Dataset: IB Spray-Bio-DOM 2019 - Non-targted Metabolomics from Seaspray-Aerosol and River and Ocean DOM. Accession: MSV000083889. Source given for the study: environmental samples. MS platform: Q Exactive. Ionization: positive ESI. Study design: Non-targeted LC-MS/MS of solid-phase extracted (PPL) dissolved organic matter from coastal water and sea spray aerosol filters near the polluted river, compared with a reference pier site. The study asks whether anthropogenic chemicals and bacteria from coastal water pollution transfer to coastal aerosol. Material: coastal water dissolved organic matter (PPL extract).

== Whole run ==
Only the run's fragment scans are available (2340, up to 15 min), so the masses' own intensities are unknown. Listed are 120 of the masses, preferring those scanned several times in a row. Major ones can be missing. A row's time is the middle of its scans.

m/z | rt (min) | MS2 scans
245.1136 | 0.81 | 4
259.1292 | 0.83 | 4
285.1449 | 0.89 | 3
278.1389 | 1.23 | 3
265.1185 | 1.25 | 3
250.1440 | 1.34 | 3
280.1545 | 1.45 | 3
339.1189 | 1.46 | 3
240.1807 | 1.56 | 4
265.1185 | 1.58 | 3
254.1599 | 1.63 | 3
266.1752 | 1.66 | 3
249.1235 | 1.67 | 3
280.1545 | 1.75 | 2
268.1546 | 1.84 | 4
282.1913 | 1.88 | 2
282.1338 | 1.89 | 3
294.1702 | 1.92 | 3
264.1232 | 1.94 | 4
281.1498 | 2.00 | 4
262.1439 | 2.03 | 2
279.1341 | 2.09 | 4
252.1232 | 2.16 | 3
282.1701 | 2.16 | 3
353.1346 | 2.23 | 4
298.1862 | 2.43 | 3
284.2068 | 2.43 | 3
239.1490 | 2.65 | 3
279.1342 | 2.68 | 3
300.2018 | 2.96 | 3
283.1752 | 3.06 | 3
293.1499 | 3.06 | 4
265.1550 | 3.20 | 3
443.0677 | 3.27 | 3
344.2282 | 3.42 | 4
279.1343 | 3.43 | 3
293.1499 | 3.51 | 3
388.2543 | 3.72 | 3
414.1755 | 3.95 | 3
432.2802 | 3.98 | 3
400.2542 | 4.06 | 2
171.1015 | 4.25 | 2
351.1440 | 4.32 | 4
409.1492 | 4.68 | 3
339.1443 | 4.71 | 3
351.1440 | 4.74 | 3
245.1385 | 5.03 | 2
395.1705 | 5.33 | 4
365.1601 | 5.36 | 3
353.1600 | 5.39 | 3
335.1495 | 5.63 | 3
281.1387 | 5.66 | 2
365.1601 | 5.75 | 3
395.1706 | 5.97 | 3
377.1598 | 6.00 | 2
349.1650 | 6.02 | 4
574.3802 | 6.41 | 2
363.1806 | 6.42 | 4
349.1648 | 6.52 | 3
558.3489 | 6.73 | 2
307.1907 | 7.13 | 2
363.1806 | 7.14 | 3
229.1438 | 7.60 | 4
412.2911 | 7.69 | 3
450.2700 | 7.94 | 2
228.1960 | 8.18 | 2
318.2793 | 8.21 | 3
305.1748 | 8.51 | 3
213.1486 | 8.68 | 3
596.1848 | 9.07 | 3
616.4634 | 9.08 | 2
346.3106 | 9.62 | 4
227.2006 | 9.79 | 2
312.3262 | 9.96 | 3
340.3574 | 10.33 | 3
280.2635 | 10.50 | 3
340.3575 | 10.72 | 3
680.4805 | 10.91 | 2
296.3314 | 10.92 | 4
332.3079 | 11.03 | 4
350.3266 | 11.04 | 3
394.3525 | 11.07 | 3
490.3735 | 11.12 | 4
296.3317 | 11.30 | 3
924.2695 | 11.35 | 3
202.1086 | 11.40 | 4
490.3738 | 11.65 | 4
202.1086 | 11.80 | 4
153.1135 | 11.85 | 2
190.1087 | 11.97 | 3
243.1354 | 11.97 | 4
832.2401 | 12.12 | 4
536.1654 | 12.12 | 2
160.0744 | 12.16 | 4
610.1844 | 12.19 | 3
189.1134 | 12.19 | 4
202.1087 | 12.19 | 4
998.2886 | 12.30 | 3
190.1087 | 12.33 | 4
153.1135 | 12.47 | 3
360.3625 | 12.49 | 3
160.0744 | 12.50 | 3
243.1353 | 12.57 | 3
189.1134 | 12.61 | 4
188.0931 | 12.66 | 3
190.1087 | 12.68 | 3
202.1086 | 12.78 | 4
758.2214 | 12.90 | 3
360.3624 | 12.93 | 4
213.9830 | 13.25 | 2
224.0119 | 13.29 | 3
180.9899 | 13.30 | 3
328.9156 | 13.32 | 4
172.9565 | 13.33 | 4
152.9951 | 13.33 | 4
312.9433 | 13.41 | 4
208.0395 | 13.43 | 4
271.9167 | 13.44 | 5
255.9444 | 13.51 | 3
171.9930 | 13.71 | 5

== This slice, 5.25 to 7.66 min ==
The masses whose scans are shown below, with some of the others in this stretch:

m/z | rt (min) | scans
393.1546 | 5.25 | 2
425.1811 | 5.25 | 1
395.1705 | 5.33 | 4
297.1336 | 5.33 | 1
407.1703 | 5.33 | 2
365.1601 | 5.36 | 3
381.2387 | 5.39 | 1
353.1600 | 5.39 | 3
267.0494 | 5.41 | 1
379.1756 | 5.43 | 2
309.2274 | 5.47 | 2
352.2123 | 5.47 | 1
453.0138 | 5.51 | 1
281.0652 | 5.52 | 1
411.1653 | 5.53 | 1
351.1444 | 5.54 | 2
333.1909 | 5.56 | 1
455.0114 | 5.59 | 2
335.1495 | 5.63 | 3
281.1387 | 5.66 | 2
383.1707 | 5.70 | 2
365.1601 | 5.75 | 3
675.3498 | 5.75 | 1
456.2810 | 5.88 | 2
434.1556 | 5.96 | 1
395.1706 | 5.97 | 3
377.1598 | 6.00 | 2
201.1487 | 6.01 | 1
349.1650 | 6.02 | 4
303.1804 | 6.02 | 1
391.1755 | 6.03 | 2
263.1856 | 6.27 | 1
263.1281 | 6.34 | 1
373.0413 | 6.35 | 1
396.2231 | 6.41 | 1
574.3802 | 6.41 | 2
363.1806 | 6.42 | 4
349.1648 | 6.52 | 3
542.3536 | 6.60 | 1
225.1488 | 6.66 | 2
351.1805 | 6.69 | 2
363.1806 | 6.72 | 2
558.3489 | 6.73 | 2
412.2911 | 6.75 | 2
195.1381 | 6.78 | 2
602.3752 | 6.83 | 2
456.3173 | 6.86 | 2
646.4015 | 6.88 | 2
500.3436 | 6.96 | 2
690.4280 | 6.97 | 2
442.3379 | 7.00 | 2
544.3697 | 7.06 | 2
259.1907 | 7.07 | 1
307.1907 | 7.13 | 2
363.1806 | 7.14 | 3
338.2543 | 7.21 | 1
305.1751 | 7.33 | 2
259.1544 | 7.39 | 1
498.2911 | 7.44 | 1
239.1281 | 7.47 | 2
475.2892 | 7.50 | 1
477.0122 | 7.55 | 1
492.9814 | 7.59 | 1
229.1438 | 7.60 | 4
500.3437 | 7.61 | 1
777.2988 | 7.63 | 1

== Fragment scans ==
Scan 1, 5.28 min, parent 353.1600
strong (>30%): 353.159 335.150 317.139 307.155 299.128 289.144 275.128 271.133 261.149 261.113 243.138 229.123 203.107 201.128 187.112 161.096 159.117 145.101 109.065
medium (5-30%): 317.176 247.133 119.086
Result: C18H25O7+; most likely C18H24O7 as [M+H]+. No structure assigned.
Peak assignments:
- 353.159 = C18H25O7+ (precursor)
- 335.150 = C18H23O6+ (loss of H2O)
- 317.139 = C18H21O5+ (loss of 2 H2O)
- 307.155 = C17H23O5+ (loss of CH2O2)
- 299.128 = C18H19O4+ (loss of 3 H2O)
- 289.144 = C17H21O4+ (loss of CH2O2 + H2O)
- 275.128 = C16H19O4+ (loss of C2H6O3)
- 271.133 = C17H19O3+
- 261.149 = C16H21O3+ (loss of C2H4O4)
- 261.113 = C15H17O4+ (loss of C3H8O3)
- 247.133 = C15H19O3+ (loss of C3H6O4)
- 243.138 = C16H19O2+ (loss of C2H6O5)
- 229.123 = C15H17O2+ (loss of C3H8O5)
- 203.107 = C13H15O2+ (loss of C5H10O5)
- 201.128 = C14H17O+ (loss of C4H8O6)
- 187.112 = C13H15O+ (loss of C5H10O6)
- 161.096 = C11H13O+ (loss of C7H12O6)
- 159.117 = C12H15+ (loss of C6H10O7)
- 145.101 = C11H13+
- 119.086 = C9H11+
- 109.065 = C7H9O+

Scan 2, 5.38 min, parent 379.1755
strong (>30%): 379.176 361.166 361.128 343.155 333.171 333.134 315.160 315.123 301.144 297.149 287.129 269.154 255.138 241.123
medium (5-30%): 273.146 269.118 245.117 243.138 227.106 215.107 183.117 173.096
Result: C20H27O7+; most likely C20H26O7 as [M+H]+. No structure assigned.
Peak assignments:
- 379.176 = C20H27O7+ (precursor)
- 343.155 = C20H23O5+ (loss of 2 H2O)
- 333.134 = C18H21O6+ (loss of C2H6O)
- 315.160 = C19H23O4+ (loss of CH2O2 + H2O)
- 315.123 = C18H19O5+
- 301.144 = C18H21O4+ (loss of C2H6O3)
- 297.149 = C19H21O3+
- 287.129 = C17H19O4+ (loss of C3H8O3)
- 269.154 = C18H21O2+ (loss of C2H6O5)
- 269.118 = C17H17O3+
- 255.138 = C17H19O2+ (loss of C3H8O5)
- 245.117 = C15H17O3+ (loss of C5H10O4)
- 243.138 = C16H19O2+ (loss of C4H8O5)
- 241.123 = C16H17O2+ (loss of C4H10O5)
- 227.106 = C15H15O2+ (loss of C5H12O5)
- 215.107 = C14H15O2+ (loss of C6H12O5)
- 183.117 = C14H15+ (loss of C6H12O7)
- 173.096 = C12H13O+

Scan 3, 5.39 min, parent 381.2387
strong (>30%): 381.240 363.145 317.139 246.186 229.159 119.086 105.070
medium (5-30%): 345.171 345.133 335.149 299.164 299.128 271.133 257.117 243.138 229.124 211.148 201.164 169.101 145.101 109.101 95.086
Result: By mass alone: 169.101 C13H13+, 145.101 C11H13+, 119.086 C9H11+, 109.101 C8H13+, 105.070 C8H9+, 95.086 C7H11+. Tentative formulas, best first: C20H33N2O5+ 0.18.

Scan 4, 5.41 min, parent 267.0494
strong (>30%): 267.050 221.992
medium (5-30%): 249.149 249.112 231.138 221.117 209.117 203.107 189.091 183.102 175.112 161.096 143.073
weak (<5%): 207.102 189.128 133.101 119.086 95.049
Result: C12H16BrN2+; most likely C12H15BrN2 as [M+H]+. No structure assigned. Likely class: Indoles and derivatives.
Peak assignments:
- 267.050 = C12H16BrN2+ (precursor)
- 221.992 = C10H9BrN+ (loss of C2H7N)
- 143.073 = C10H9N+•
- 133.101 = C10H13+ (loss of C2H3BrN2)
- 119.086 = C9H11+ (loss of C3H5BrN2)

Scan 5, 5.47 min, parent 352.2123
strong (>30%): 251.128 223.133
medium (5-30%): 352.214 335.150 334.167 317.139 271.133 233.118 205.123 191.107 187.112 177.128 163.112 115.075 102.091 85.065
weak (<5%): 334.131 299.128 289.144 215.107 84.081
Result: Composition C19H30NO5+; not identified further.
Peak assignments:
- 352.214 = C19H30NO5+ (precursor)
- 289.144 = C17H21O4+
- 271.133 = C17H19O3+
- 251.128 = C14H19O4+ (loss of C5H11NO)
- 233.118 = C14H17O3+ (loss of C5H13NO2)
- 223.133 = C13H19O3+ (loss of C6H11NO2)
- 205.123 = C13H17O2+ (loss of C6H13NO3)
- 191.107 = C12H15O2+ (loss of C7H15NO3)
- 187.112 = C13H15O+ (loss of C6H15NO4)
- 177.128 = C12H17O+ (loss of C7H13NO4)
- 163.112 = C11H15O+ (loss of C8H15NO4)
- 115.075 = C6H11O2+
- 85.065 = C5H9O+

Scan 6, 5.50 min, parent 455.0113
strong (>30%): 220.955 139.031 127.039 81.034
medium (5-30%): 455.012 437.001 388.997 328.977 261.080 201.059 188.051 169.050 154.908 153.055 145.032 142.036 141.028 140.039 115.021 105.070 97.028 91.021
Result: Neutral losses: H2O to 437.001. Tentative formulas, best first: C18H17O8P2S+ 0.66. Assuming C18H17O8P2S+: assigned product ions: 437.001 C18H15O7P2S+, 388.997 C17H11O7P2+, 169.050 C8H9O4+, 153.055 C8H9O3+, 145.032 C6H9O2S+, 127.039 C6H7O3+, 115.021 C5H7OS+, 105.070 C8H9+, 97.028 C5H5O2+, 91.021 C3H7OS+, 81.034 C5H5O+.

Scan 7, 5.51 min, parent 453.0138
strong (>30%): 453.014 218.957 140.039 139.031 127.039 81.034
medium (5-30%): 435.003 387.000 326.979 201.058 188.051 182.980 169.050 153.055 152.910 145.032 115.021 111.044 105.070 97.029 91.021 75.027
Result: Neutral losses: H2O to 435.003. By mass alone: 169.050 C8H9O4+, 153.055 C8H9O3+, 127.039 C6H7O3+, 111.044 C6H7O2+, 105.070 C8H9+, 97.029 C5H5O2+, 81.034 C5H5O+.

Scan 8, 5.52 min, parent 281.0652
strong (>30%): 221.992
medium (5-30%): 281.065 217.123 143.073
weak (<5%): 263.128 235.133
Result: Composition C13H18BrN2+; not identified further.
Structure candidates for C13H18BrN2 [M]+, most likely first:
- 2-(5-bromo-1H-indol-3-yl)ethyl-trimethylazanium, C[N+](C)(C)CCc1c[nH]c2ccc(Br)cc12, p=0.07
- C[N+](C)(C)CCc1c[nH]c2cc(Br)ccc12 (in silico), p=0.06
- something else, p=0.87
Peak assignments:
- 281.065 = C13H18BrN2+ (precursor)
- 221.992 = C10H9BrN+ (loss of C3H9N)
- 143.073 = C10H9N+•

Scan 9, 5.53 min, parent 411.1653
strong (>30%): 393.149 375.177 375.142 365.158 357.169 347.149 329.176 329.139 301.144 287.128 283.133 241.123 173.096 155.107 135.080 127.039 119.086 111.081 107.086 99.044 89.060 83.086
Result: Ion formula probably C20H27O9+.
Peak assignments:
- 347.149 = C19H23O6+ (loss of CH2O2 + H2O)
- 329.139 = C19H21O5+
- 301.144 = C18H21O4+ (loss of C2H6O5)
- 287.128 = C17H19O4+ (loss of C3H8O5)
- 283.133 = C18H19O3+
- 241.123 = C16H17O2+ (loss of C4H10O7)
- 173.096 = C12H13O+
- 155.107 = C9H15O2+
- 135.080 = C9H11O+
- 127.039 = C6H7O3+
- 119.086 = C9H11+
- 111.081 = C7H11O+
- 107.086 = C8H11+
- 99.044 = C5H7O2+
- 89.060 = C4H9O2+
- 83.086 = C6H11+

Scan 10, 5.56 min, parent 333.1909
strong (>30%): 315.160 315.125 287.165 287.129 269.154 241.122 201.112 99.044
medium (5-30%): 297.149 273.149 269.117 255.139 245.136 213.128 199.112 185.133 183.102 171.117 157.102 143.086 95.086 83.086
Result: Composition C16H29O7+; not identified further. Another ion of the same compound would help confirm this.
Peak assignments:
- 213.128 = C15H17O+
- 201.112 = C10H17O4+ (loss of C6H12O3)
- 199.112 = C14H15O+
- 185.133 = C14H17+
- 183.102 = C10H15O3+ (loss of C6H14O4)
- 171.117 = C13H15+
- 157.102 = C12H13+
- 143.086 = C11H11+
- 99.044 = C5H7O2+
- 95.086 = C7H11+
- 83.086 = C6H11+

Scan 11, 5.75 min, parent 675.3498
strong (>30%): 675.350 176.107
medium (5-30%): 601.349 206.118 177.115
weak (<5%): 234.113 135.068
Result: Neutral losses: C2H2O3 to 601.349. Tentative formulas, best first: C35H51N2O11+ 0.08.

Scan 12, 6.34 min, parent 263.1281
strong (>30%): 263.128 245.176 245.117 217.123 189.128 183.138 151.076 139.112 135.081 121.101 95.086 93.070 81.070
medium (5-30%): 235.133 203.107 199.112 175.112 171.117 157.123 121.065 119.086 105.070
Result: C15H19O4+; most likely C15H18O4 as [M+H]+. No structure assigned.
Peak assignments:
- 263.128 = C15H19O4+ (precursor)
- 245.117 = C15H17O3+ (loss of H2O)
- 235.133 = C14H19O3+ (loss of CO)
- 217.123 = C14H17O2+ (loss of CH2O2)
- 203.107 = C13H15O2+ (loss of C2H4O2)
- 199.112 = C14H15O+ (loss of CH2O2 + H2O)
- 189.128 = C13H17O+ (loss of C2H2O3)
- 175.112 = C12H15O+ (loss of C3H4O3)
- 171.117 = C13H15+ (loss of C2H4O4)
- 151.076 = C9H11O2+ (loss of C6H8O2)
- 139.112 = C9H15O+ (loss of C6H4O3)
- 135.081 = C9H11O+ (loss of C6H8O3)
- 121.101 = C9H13+ (loss of C6H6O4)
- 121.065 = C8H9O+ (loss of C7H10O3)
- 119.086 = C9H11+ (loss of C6H8O4)
- 105.070 = C8H9+ (loss of C7H10O4)
- 95.086 = C7H11+ (loss of C8H8O4)
- 93.070 = C7H9+ (loss of C8H10O4)
- 81.070 = C6H9+ (loss of C9H10O4)

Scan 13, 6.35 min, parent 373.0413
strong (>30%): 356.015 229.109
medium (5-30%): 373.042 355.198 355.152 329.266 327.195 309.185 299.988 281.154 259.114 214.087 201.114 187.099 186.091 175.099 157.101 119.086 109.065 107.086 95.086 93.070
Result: Neutral losses: NH3 to 356.015. By mass alone: 157.101 C12H13+, 119.086 C9H11+, 109.065 C7H9O+, 107.086 C8H11+, 95.086 C7H11+, 93.070 C7H9+.

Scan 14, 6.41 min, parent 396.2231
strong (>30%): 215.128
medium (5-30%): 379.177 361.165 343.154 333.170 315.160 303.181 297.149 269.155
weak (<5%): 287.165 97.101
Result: Ion formula probably C17H34NO9+.
Peak assignments:
- 303.181 = C15H27O6+ (loss of C2H7NO3)
- 215.128 = C11H19O4+ (loss of C6H15NO5)
- 97.101 = C7H13+

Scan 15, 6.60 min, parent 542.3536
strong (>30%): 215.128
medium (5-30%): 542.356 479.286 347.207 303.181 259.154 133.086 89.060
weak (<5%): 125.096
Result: C25H52NO11+; most likely C25H48O11 as [M+NH4]+. No structure assigned.
Peak assignments:
- 542.356 = C25H52NO11+ (precursor)
- 479.286 = C23H43O10+
- 259.154 = C13H23O5+
- 215.128 = C11H19O4+
- 133.086 = C6H13O3+
- 125.096 = C8H13O+
- 89.060 = C4H9O2+

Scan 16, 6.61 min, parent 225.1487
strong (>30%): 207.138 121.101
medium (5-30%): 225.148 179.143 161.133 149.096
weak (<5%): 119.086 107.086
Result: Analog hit: 2-Methyl-3-methoxy-4-phenylbutyric acid | COC(Cc1ccccc1)C(C)C(=O)O | [M+H]+ | delta +16.0313 | +CH4. So [M+H]+ of C13H20O3. The scaffold is a hypothesis.
Peak assignments:
- 225.148 = C13H21O3+ (precursor)
- 207.138 = C13H19O2+ (loss of H2O)
- 179.143 = C12H19O+ (loss of CH2O2)
- 161.133 = C12H17+ (loss of CH2O2 + H2O)
- 149.096 = C10H13O+ (loss of C3H8O2)
- 121.101 = C9H13+ (loss of C4H8O3)
- 119.086 = C9H11+ (loss of C4H10O3)
- 107.086 = C8H11+ (loss of C5H10O3)

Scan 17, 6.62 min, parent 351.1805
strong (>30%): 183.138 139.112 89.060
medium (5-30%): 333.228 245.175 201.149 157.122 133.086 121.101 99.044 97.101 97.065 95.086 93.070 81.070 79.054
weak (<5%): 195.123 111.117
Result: Ion formula probably C19H27O6+.
Peak assignments:
- 201.149 = C11H21O3+ (loss of C8H6O3)
- 195.123 = C8H19O5+ (loss of C11H8O)
- 183.138 = C11H19O2+ (loss of C8H8O4)
- 157.122 = C9H17O2+ (loss of C10H10O4)
- 139.112 = C9H15O+
- 133.086 = C6H13O3+
- 121.101 = C9H13+
- 111.117 = C8H15+
- 99.044 = C5H7O2+
- 97.101 = C7H13+
- 97.065 = C6H9O+
- 95.086 = C7H11+
- 93.070 = C7H9+
- 89.060 = C4H9O2+
- 81.070 = C6H9+
- 79.054 = C6H7+

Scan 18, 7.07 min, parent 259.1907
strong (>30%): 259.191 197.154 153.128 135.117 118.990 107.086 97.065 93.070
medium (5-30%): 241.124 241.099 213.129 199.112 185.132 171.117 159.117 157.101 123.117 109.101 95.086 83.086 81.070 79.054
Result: C14H27O4+; most likely C14H26O4 as [M+H]+. No structure assigned.
Structure candidates for C14H26O4 [M+H]+, most likely first:
- C=CCCCCCCCC(=O)OCCOCCO (in silico), p=0.13
- something else, p=0.87
Peak assignments:
- 259.191 = C14H27O4+ (precursor)
- 197.154 = C12H21O2+ (loss of C2H6O2)
- 171.117 = C13H15+
- 159.117 = C12H15+
- 157.101 = C12H13+
- 153.128 = C10H17O+ (loss of C4H10O3)
- 135.117 = C10H15+
- 123.117 = C9H15+ (loss of C5H12O4)
- 109.101 = C8H13+ (loss of C6H14O4)
- 107.086 = C8H11+
- 97.065 = C6H9O+ (loss of C8H18O3)
- 95.086 = C7H11+ (loss of C7H16O4)
- 93.070 = C7H9+
- 83.086 = C6H11+ (loss of C8H16O4)
- 81.070 = C6H9+ (loss of C8H18O4)
- 79.054 = C6H7+

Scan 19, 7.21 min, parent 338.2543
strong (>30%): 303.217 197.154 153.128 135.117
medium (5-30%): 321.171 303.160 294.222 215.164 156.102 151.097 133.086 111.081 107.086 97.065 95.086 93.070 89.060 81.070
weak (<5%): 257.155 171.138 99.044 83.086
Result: Ion formula probably C16H36NO6+.
Peak assignments:
- 303.217 = C16H31O5+ (loss of H2O + NH3)
- 171.138 = C10H19O2+
- 156.102 = C8H14NO2+
- 153.128 = C10H17O+
- 151.097 = C6H15O4+ (loss of C10H21NO2)
- 135.117 = C10H15+
- 133.086 = C6H13O3+
- 111.081 = C7H11O+
- 107.086 = C8H11+
- 99.044 = C5H7O2+
- 97.065 = C6H9O+
- 95.086 = C7H11+
- 93.070 = C7H9+
- 89.060 = C4H9O2+
- 83.086 = C6H11+
- 81.070 = C6H9+

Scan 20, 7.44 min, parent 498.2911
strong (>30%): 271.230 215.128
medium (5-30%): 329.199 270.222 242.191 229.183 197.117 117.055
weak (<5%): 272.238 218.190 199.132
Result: Composition C22H44NO11+; not identified further. Likely class: Carboxylic acids and derivatives. A better scan would help confirm this.
Peak assignments:
- 272.238 = C19H30N+
- 271.230 = C19H29N+•
- 270.222 = C19H28N+
- 242.191 = C17H24N+
- 229.183 = C16H23N+•
- 218.190 = C15H24N+
- 215.128 = C11H19O4+
- 199.132 = C11H19O3+
- 197.117 = C11H17O3+
- 117.055 = C5H9O3+

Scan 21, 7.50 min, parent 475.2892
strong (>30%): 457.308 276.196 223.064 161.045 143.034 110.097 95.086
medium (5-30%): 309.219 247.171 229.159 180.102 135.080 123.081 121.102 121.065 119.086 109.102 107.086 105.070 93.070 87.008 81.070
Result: C22H44NaO9+; most likely C22H44O9 as [M+Na]+. No structure assigned. Another ion of the same compound would help confirm this.
Peak assignments:
- 229.159 = C16H21O+
- 161.045 = C6H9O5+
- 143.034 = C6H7O4+
- 135.080 = C9H11O+
- 123.081 = C8H11O+
- 121.102 = C9H13+
- 121.065 = C8H9O+
- 119.086 = C9H11+
- 109.102 = C8H13+
- 107.086 = C8H11+
- 105.070 = C8H9+
- 95.086 = C7H11+
- 93.070 = C7H9+
- 87.008 = C3H3O3+
- 81.070 = C6H9+

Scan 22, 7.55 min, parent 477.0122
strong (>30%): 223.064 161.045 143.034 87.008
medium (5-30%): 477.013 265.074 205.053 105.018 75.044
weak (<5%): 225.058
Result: By mass alone: 161.045 C6H9O5+, 143.034 C6H7O4+, 105.018 C3H5O4+, 87.008 C3H3O3+, 75.044 C3H7O2+.

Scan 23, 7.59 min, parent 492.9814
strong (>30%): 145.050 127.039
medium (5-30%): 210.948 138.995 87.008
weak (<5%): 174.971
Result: By mass alone: 145.050 C6H9O4+, 127.039 C6H7O3+, 87.008 C3H3O3+.

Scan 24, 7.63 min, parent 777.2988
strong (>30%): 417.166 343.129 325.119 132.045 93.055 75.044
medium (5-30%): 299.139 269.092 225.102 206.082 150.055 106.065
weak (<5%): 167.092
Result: By mass alone: 106.065 C7H8N+, 93.055 C3H9O3+, 75.044 C3H7O2+.

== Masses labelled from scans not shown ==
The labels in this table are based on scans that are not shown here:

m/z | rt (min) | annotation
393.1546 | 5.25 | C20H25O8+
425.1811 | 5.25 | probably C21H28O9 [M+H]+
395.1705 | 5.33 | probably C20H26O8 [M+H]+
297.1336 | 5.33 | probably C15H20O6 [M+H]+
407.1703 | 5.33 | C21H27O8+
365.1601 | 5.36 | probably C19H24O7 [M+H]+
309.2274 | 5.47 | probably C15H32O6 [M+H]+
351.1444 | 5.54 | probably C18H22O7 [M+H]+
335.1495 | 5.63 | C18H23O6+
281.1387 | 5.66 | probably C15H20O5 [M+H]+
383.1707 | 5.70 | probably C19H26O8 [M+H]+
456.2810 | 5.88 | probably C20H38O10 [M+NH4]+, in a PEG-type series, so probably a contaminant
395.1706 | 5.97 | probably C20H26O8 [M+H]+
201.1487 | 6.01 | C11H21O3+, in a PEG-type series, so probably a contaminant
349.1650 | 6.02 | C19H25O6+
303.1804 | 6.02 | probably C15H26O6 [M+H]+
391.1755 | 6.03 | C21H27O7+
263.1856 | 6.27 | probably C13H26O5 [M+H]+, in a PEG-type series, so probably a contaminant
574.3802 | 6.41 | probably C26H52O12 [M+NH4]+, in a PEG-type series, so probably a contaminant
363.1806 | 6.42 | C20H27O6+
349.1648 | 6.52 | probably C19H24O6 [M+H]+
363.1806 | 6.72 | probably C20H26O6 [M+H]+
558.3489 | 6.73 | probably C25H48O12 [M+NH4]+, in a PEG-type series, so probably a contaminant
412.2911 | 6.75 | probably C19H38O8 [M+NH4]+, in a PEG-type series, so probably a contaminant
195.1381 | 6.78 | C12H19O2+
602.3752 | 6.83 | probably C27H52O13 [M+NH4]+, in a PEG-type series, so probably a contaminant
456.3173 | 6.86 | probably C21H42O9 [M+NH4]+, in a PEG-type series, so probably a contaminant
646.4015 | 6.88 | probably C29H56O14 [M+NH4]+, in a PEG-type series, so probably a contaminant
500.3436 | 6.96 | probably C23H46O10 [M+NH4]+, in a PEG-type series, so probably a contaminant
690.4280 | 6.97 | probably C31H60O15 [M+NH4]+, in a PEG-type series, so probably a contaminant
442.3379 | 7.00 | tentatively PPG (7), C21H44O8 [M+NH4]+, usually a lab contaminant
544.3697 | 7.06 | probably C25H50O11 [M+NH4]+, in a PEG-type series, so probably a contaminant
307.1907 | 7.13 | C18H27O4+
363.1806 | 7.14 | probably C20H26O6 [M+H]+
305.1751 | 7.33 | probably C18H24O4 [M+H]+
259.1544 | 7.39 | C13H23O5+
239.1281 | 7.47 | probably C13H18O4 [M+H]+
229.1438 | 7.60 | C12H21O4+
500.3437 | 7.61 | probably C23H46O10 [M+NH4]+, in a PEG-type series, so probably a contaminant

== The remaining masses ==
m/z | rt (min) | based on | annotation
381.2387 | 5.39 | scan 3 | unknown
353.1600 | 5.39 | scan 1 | probably C18H24O7 [M+H]+
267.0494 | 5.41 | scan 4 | probably C12H15BrN2 [M+H]+
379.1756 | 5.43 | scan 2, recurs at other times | probably C20H26O7 [M+H]+ (perhaps background, or a peak's tail)
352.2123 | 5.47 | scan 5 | C19H30NO5+
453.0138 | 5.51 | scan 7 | unknown
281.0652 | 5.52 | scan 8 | C13H18BrN2+
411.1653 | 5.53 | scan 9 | tentatively C20H27O9+
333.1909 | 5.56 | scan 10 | probably C16H29O7+
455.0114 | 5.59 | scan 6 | unknown
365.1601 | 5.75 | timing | probably [M+H-H2O]+ of the molecule that gives 383.1707 (C19H26O8)
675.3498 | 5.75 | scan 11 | unknown
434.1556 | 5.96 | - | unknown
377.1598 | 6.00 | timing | probably [M+H-H2O]+ of the molecule that gives 395.1706 (C20H26O8)
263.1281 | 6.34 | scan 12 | probably C15H18O4 [M+H]+
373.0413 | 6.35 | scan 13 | unknown
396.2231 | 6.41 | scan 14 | tentatively C17H34NO9+
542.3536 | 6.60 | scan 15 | probably C25H48O11 [M+NH4]+, in a PEG-type series, so probably a contaminant
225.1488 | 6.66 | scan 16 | probably C13H20O3 [M+H]+
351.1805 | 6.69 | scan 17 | tentatively C19H27O6+
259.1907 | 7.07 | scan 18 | probably C14H26O4 [M+H]+
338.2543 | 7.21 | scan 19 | tentatively C16H36NO6+, in a PEG-type series, so probably a contaminant
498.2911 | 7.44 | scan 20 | probably C22H44NO11+
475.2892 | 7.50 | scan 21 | probably C22H44O9 [M+Na]+
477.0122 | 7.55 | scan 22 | unknown
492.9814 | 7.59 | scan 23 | unknown
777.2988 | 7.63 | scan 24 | unknown

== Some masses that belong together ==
- At 5.70 min, 2 masses probably come from one molecule, C19H26O8: 383.1707 [M+H]+ and 365.1601 [M+H-H2O]+.
- At 5.97 min, 2 masses probably come from one molecule, C20H26O8: 395.1706 [M+H]+ and 377.1598 [M+H-H2O]+.